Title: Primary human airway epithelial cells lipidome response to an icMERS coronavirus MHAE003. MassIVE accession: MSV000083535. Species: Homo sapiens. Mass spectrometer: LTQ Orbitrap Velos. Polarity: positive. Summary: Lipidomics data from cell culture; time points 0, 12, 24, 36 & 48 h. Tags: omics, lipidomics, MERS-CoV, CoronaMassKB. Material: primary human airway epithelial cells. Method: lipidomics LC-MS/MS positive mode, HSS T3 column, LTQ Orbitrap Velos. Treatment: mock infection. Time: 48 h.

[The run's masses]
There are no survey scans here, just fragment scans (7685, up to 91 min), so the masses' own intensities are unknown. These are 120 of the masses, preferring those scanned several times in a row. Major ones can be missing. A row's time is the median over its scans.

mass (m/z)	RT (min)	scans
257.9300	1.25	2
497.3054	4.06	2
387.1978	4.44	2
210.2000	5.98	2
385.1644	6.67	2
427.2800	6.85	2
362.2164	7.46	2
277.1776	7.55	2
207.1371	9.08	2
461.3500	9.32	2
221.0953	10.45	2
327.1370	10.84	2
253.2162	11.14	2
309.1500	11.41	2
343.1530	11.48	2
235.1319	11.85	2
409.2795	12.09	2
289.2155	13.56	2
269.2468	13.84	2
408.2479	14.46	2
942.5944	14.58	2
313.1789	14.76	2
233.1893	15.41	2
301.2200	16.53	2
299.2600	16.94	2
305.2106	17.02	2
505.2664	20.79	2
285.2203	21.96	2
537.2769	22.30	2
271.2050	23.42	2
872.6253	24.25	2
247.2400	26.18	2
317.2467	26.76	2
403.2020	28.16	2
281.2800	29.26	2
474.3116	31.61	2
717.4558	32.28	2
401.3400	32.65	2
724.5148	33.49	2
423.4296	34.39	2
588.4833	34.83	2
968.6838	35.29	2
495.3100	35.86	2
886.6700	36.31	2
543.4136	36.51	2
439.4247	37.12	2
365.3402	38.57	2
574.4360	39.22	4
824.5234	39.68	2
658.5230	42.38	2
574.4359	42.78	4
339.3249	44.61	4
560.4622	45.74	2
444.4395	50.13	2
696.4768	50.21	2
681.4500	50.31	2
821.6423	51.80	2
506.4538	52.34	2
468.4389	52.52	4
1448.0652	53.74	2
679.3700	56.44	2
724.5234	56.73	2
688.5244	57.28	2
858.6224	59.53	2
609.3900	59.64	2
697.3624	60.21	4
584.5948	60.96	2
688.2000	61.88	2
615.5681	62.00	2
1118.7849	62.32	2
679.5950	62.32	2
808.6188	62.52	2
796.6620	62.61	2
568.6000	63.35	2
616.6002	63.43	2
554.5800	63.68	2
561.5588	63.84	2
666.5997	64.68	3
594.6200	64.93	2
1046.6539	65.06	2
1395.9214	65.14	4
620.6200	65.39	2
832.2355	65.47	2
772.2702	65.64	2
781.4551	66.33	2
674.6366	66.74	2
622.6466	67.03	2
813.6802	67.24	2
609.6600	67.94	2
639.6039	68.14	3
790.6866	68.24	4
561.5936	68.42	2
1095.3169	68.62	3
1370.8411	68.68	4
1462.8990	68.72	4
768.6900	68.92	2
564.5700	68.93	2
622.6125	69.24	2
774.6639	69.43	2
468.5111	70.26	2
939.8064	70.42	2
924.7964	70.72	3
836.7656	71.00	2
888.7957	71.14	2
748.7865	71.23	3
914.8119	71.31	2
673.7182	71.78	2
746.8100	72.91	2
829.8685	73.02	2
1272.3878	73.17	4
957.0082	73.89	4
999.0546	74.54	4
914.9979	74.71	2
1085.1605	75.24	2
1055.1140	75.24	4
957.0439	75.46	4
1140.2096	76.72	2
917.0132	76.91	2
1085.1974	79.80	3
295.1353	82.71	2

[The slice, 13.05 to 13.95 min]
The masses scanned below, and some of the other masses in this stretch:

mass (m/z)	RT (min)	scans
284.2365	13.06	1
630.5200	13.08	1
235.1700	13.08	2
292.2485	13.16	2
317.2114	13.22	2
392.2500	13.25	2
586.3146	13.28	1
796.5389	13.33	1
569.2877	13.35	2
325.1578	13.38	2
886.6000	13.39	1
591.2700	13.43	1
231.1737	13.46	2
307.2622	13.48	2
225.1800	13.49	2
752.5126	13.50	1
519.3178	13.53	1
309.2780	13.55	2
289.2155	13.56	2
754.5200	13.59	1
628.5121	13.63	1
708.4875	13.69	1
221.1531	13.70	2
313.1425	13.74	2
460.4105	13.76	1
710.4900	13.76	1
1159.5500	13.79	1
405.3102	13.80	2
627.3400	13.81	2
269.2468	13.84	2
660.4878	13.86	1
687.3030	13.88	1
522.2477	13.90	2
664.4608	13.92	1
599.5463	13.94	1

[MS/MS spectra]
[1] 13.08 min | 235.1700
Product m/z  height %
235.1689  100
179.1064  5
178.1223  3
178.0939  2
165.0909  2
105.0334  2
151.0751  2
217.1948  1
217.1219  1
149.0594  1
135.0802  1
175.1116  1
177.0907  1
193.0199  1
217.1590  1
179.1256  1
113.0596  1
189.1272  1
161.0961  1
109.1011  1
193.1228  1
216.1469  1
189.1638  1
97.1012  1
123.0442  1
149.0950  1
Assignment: Likely formula C15H22O2 ([M+H]+, ion C15H23O2+). Confidence 0.76.
Assigned peaks: 97.1012: C7H13+ | 105.0334: C7H5O+ | 109.1011: C8H13+ | 113.0596: C6H9O2+ | 123.0442: C7H7O2+ | 135.0802: C9H11O+ | 149.0594: C9H9O2+ loss of C6H14 | 149.0950: C10H13O+ loss of C5H10O | 151.0751: C9H11O2+ loss of C6H12 | 161.0961: C11H13O+ loss of C4H10O | 165.0909: C10H13O2+ loss of C5H10 | 175.1116: C12H15O+ loss of C3H8O | 177.0907: C11H13O2+ loss of C4H10 | 179.1064: C11H15O2+ loss of C4H8 | 189.1272: C13H17O+ loss of C2H6O | 189.1638: C14H21+ loss of CH2O2 | 193.1228: C12H17O2+ loss of C3H6 | 217.1590: C15H21O+ loss of H2O | 235.1689: C15H23O2+ precursor

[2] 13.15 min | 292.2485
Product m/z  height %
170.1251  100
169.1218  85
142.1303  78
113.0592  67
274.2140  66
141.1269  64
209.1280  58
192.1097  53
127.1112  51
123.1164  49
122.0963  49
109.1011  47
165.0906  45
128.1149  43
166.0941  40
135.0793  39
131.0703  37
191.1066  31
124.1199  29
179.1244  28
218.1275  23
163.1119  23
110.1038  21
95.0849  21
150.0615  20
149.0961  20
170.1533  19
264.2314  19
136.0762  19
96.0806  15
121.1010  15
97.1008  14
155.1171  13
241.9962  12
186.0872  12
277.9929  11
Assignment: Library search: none. No confident formula.

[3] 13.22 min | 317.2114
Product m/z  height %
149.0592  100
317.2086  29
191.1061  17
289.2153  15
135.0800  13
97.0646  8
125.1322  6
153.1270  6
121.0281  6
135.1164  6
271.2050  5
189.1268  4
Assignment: The ion is C20H29O3+. Confidence 0.99.
Assigned peaks: 97.0646: C6H9O+ | 121.0281: C7H5O2+ | 125.1322: C9H17+ | 135.0800: C9H11O+ | 135.1164: C10H15+ | 149.0592: C9H9O2+ | 153.1270: C10H17O+ | 189.1268: C13H17O+ | 191.1061: C12H15O2+ | 271.2050: C19H27O+ loss of CH2O2 | 289.2153: C19H29O2+ loss of CO | 317.2086: C20H29O3+ precursor

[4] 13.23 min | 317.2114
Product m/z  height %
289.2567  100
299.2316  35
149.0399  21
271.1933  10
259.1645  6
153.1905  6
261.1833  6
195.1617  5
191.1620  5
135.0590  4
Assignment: The ion is C20H29O3+. A better scan would help confirm this. Much of the strong signal is not assigned to this ion.

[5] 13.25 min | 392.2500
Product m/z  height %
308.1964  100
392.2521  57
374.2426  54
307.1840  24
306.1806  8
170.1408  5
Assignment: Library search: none. Candidate ion formulas, none certain: C19H35N3NaO4+, score 0.26; C21H34N3O4+, score 0.15.

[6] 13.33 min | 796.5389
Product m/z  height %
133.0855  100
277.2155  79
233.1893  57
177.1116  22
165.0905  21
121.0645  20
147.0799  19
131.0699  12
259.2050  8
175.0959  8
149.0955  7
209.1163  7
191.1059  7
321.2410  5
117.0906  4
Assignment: Likely formula C40H74O14 ([M+NH4]+, ion C40H78NO14+). Confidence 0.92.
Structure candidates for C40H74O14 [M+NH4]+, most likely first: Triton X-100.13, CC(C)(C)CC(C)(C)c1ccc(OCCOCCOCCOCCOCCOCCOCCOCCOCCOCCOCCOCCOCCO)cc1 (46%) | CCCCCCCCc1ccc(OCCOCCOCCOCCOCCOCCOCCOCCOCCOCCOCCOCCOCCO)cc1 (13%) | not listed (41%)
Assigned peaks: 117.0906: C6H13O2+ | 121.0645: C8H9O+ | 131.0699: C6H11O3+ | 133.0855: C6H13O3+ | 147.0799: C10H11O+ | 149.0955: C10H13O+ | 165.0905: C10H13O2+ | 175.0959: C8H15O4+ | 177.1116: C8H17O4+ | 191.1059: C12H15O2+ | 209.1163: C12H17O3+ | 233.1893: C16H25O+ | 259.2050: C18H27O+ | 277.2155: C18H29O2+ | 321.2410: C20H33O3+

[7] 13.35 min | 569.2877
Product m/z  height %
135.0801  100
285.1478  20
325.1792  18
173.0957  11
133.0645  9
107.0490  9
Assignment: [M+H]+ of C36H40O6; a weak lead is CC(C)(c1ccc(O)cc1)c1ccc(OCC(O)COc2ccc(C(C)(C)c3ccc(OCC4CO4)cc3)cc2)cc1 or something close to it. Confidence 0.51.
Assigned peaks: 107.0490: C7H7O+ | 133.0645: C9H9O+ | 135.0801: C9H11O+ | 173.0957: C12H13O+ | 285.1478: C18H21O3+ | 325.1792: C21H25O3+

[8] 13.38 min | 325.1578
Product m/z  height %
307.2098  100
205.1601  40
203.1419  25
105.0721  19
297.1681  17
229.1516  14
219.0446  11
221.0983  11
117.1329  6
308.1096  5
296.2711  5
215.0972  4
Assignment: The ion is C24H21O+. A better scan would help confirm this. Much of the strong signal is not assigned to this ion.

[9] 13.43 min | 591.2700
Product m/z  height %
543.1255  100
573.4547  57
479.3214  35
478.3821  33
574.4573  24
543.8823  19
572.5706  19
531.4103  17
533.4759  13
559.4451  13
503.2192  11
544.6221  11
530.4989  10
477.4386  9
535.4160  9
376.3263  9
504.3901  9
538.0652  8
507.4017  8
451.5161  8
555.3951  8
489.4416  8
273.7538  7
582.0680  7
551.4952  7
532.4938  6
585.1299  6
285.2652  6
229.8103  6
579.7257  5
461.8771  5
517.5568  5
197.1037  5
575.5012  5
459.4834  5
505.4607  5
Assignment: Appears at about the same time as scan 7, and the two masses fit one molecule, C36H40O6, as [M+H]+ there and [M+Na]+ here. The ion is then C36H40NaO6+.

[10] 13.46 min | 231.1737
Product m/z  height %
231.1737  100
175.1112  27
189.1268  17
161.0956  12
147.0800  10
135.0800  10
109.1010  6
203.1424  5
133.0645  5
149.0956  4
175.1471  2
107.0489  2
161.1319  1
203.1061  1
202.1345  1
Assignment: The ion is C16H23O+. Confidence 0.99.
Assigned peaks: 107.0489: C7H7O+ | 109.1010: C8H13+ | 133.0645: C9H9O+ loss of C7H14 | 135.0800: C9H11O+ loss of C7H12 | 147.0800: C10H11O+ loss of C6H12 | 149.0956: C10H13O+ loss of C6H10 | 161.0956: C11H13O+ loss of C5H10 | 161.1319: C12H17+ loss of C4H6O | 175.1112: C12H15O+ loss of C4H8 | 175.1471: C13H19+ loss of C3H4O | 189.1268: C13H17O+ loss of C3H6 | 203.1424: C14H19O+ loss of C2H4 | 231.1737: C16H23O+ precursor

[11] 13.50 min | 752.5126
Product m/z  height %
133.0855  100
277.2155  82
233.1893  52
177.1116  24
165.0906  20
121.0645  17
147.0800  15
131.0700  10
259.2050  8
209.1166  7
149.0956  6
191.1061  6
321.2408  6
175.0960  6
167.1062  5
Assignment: [M+NH4]+ of C38H70O13; a weak lead is CC(C)(C)CC(C)(C)c1ccc(OCCOCCOCCOCCOCCOCCOCCOCCOCCOCCOCCOCCO)cc1 or something close to it. Confidence 0.51.
Structure candidates for C38H70O13 [M+NH4]+, most likely first: CC(C)(C)CC(C)(C)c1ccc(OCCOCCOCCOCCOCCOCCOCCOCCOCCOCCOCCOCCO)cc1 (42%) | CCCCCCCCc1ccc(OCCOCCOCCOCCOCCOCCOCCOCCOCCOCCOCCOCCO)cc1 (17%) | not listed (41%)
Assigned peaks: 121.0645: C8H9O+ | 131.0700: C6H11O3+ | 133.0855: C6H13O3+ | 147.0800: C10H11O+ | 149.0956: C10H13O+ | 165.0906: C10H13O2+ | 167.1062: C10H15O2+ | 175.0960: C8H15O4+ | 177.1116: C8H17O4+ | 191.1061: C12H15O2+ | 209.1166: C12H17O3+ | 233.1893: C16H25O+ | 259.2050: C18H27O+ | 277.2155: C18H29O2+ | 321.2408: C20H33O3+

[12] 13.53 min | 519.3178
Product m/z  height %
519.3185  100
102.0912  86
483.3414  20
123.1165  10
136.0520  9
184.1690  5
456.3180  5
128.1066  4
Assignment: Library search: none. No confident formula. Losses from the precursor: HCl to 483.3414. Low-mass fragments fit 123.1165 C9H15+.

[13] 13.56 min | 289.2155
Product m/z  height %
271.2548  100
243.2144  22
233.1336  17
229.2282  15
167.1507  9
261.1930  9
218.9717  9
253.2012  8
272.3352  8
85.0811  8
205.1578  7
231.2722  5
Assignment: The ion is C19H29O2+. A better scan would help confirm this. Much of the strong signal is not assigned to this ion.

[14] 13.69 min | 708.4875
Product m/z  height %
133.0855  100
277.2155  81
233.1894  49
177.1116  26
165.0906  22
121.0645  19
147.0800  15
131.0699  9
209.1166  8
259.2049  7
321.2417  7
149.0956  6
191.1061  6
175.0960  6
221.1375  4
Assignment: Likely formula C36H66O12 ([M+NH4]+, ion C36H70NO12+). Confidence 0.90.
Structure candidates for C36H66O12 [M+NH4]+, most likely first: Octoxynol-11, CC(C)(C)CC(C)(C)c1ccc(OCCOCCOCCOCCOCCOCCOCCOCCOCCOCCOCCO)cc1 (44%) | CCCCCCCCc1ccc(OCCOCCOCCOCCOCCOCCOCCOCCOCCOCCOCCO)cc1 (20%) | not listed (36%)
Assigned peaks: 121.0645: C8H9O+ | 131.0699: C6H11O3+ | 133.0855: C6H13O3+ | 147.0800: C10H11O+ | 149.0956: C10H13O+ | 165.0906: C10H13O2+ | 175.0960: C8H15O4+ | 177.1116: C8H17O4+ | 191.1061: C12H15O2+ | 209.1166: C12H17O3+ | 221.1375: C10H21O5+ | 233.1894: C16H25O+ | 259.2049: C18H27O+ | 277.2155: C18H29O2+ | 321.2417: C20H33O3+

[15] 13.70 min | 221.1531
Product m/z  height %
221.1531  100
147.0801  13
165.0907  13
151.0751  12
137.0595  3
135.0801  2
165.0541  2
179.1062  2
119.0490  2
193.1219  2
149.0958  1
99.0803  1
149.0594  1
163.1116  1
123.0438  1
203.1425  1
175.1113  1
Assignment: The ion is C14H21O2+. Confidence 1.00. Class: Organooxygen compounds.
Assigned peaks: 99.0803: C6H11O+ | 119.0490: C8H7O+ | 123.0438: C7H7O2+ loss of C7H14 | 135.0801: C9H11O+ loss of C5H10O | 137.0595: C8H9O2+ loss of C6H12 | 147.0801: C10H11O+ loss of C4H10O | 149.0594: C9H9O2+ loss of C5H12 | 149.0958: C10H13O+ loss of C4H8O | 151.0751: C9H11O2+ loss of C5H10 | 163.1116: C11H15O+ loss of C3H6O | 165.0907: C10H13O2+ loss of C4H8 | 175.1113: C12H15O+ loss of C2H6O | 179.1062: C11H15O2+ loss of C3H6 | 193.1219: C12H17O2+ loss of C2H4 | 203.1425: C14H19O+ loss of H2O | 221.1531: C14H21O2+ precursor

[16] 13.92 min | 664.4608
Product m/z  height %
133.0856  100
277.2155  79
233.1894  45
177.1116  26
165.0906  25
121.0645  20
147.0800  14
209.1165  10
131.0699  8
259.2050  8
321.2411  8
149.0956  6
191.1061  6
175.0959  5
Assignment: Likely formula C34H62O11 ([M+NH4]+, ion C34H66NO11+). Confidence 0.97. Class: Benzene and substituted derivatives.
Structure candidates for C34H62O11 [M+NH4]+, most likely first: Oxtoxynol-10, CC(C)(C)CC(C)(C)c1ccc(OCCOCCOCCOCCOCCOCCOCCOCCOCCOCCO)cc1 (47%) | CCCCCCCCc1ccc(OCCOCCOCCOCCOCCOCCOCCOCCOCCOCCO)cc1 (9%) | CCCCCC(C)(C)c1ccc(OCCOCCOCCOCCOCCOCCOCCOCCOCCOCCO)cc1 (3%) | not listed (41%)
Assigned peaks: 121.0645: C8H9O+ | 131.0699: C6H11O3+ | 133.0856: C6H13O3+ | 147.0800: C10H11O+ | 149.0956: C10H13O+ | 165.0906: C10H13O2+ | 175.0959: C8H15O4+ | 177.1116: C8H17O4+ | 191.1061: C12H15O2+ | 209.1165: C12H17O3+ | 233.1894: C16H25O+ | 259.2050: C18H27O+ | 277.2155: C18H29O2+ | 321.2411: C20H33O3+

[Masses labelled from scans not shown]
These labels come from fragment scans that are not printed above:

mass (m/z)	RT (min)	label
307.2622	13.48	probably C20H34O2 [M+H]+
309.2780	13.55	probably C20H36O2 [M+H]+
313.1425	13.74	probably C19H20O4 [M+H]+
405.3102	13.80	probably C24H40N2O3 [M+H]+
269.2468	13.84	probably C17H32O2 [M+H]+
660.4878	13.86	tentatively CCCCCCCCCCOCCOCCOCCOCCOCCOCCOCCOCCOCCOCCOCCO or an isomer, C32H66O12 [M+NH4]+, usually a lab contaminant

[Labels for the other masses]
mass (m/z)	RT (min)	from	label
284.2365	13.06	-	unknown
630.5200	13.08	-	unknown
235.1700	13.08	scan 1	probably C15H22O2 [M+H]+
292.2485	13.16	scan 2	unknown
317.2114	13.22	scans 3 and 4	C20H29O3+
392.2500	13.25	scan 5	unknown
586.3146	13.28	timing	probably [M+NH4]+ of the molecule that gives 569.2877 (C36H40O6), usually a lab contaminant
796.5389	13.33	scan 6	probably C40H74O14 [M+NH4]+
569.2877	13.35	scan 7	tentatively CC(C)(c1ccc(O)cc1)c1ccc(OCC(O)COc2ccc(C(C)(C)c3ccc(OCC4CO4)cc3)cc2)cc1 or an isomer, C36H40O6 [M+H]+, usually a lab contaminant
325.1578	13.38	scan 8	probably C24H21O+ (the spectrum may be mixed)
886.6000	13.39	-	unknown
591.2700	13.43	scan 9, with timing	probably [M+Na]+ of the molecule that gives 569.2877 (C36H40O6), usually a lab contaminant
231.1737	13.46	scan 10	C16H23O+
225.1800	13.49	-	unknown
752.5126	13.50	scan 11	tentatively CC(C)(C)CC(C)(C)c1ccc(OCCOCCOCCOCCOCCOCCOCCOCCOCCOCCOCCOCCO)cc1 or an isomer, C38H70O13 [M+NH4]+, usually a lab contaminant
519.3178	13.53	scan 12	unknown
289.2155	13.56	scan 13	probably C19H29O2+ (the spectrum may be mixed)
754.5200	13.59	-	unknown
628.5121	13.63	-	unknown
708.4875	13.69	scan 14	probably C36H66O12 [M+NH4]+
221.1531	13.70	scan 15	C14H21O2+
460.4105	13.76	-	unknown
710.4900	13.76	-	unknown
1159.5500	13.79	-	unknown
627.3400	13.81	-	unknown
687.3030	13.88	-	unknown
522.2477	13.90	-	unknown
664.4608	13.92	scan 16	probably C34H62O11 [M+NH4]+
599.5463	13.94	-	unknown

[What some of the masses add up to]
- At 13.35 min, 3 masses probably come from one molecule, tentatively CC(C)(c1ccc(O)cc1)c1ccc(OCC(O)COc2ccc(C(C)(C)c3ccc(OCC4CO4)cc3)cc2)cc1 or an isomer (C36H40O6), usually a lab contaminant: 569.2877 [M+H]+, 591.2700 [M+Na]+ and 586.3146 [M+NH4]+.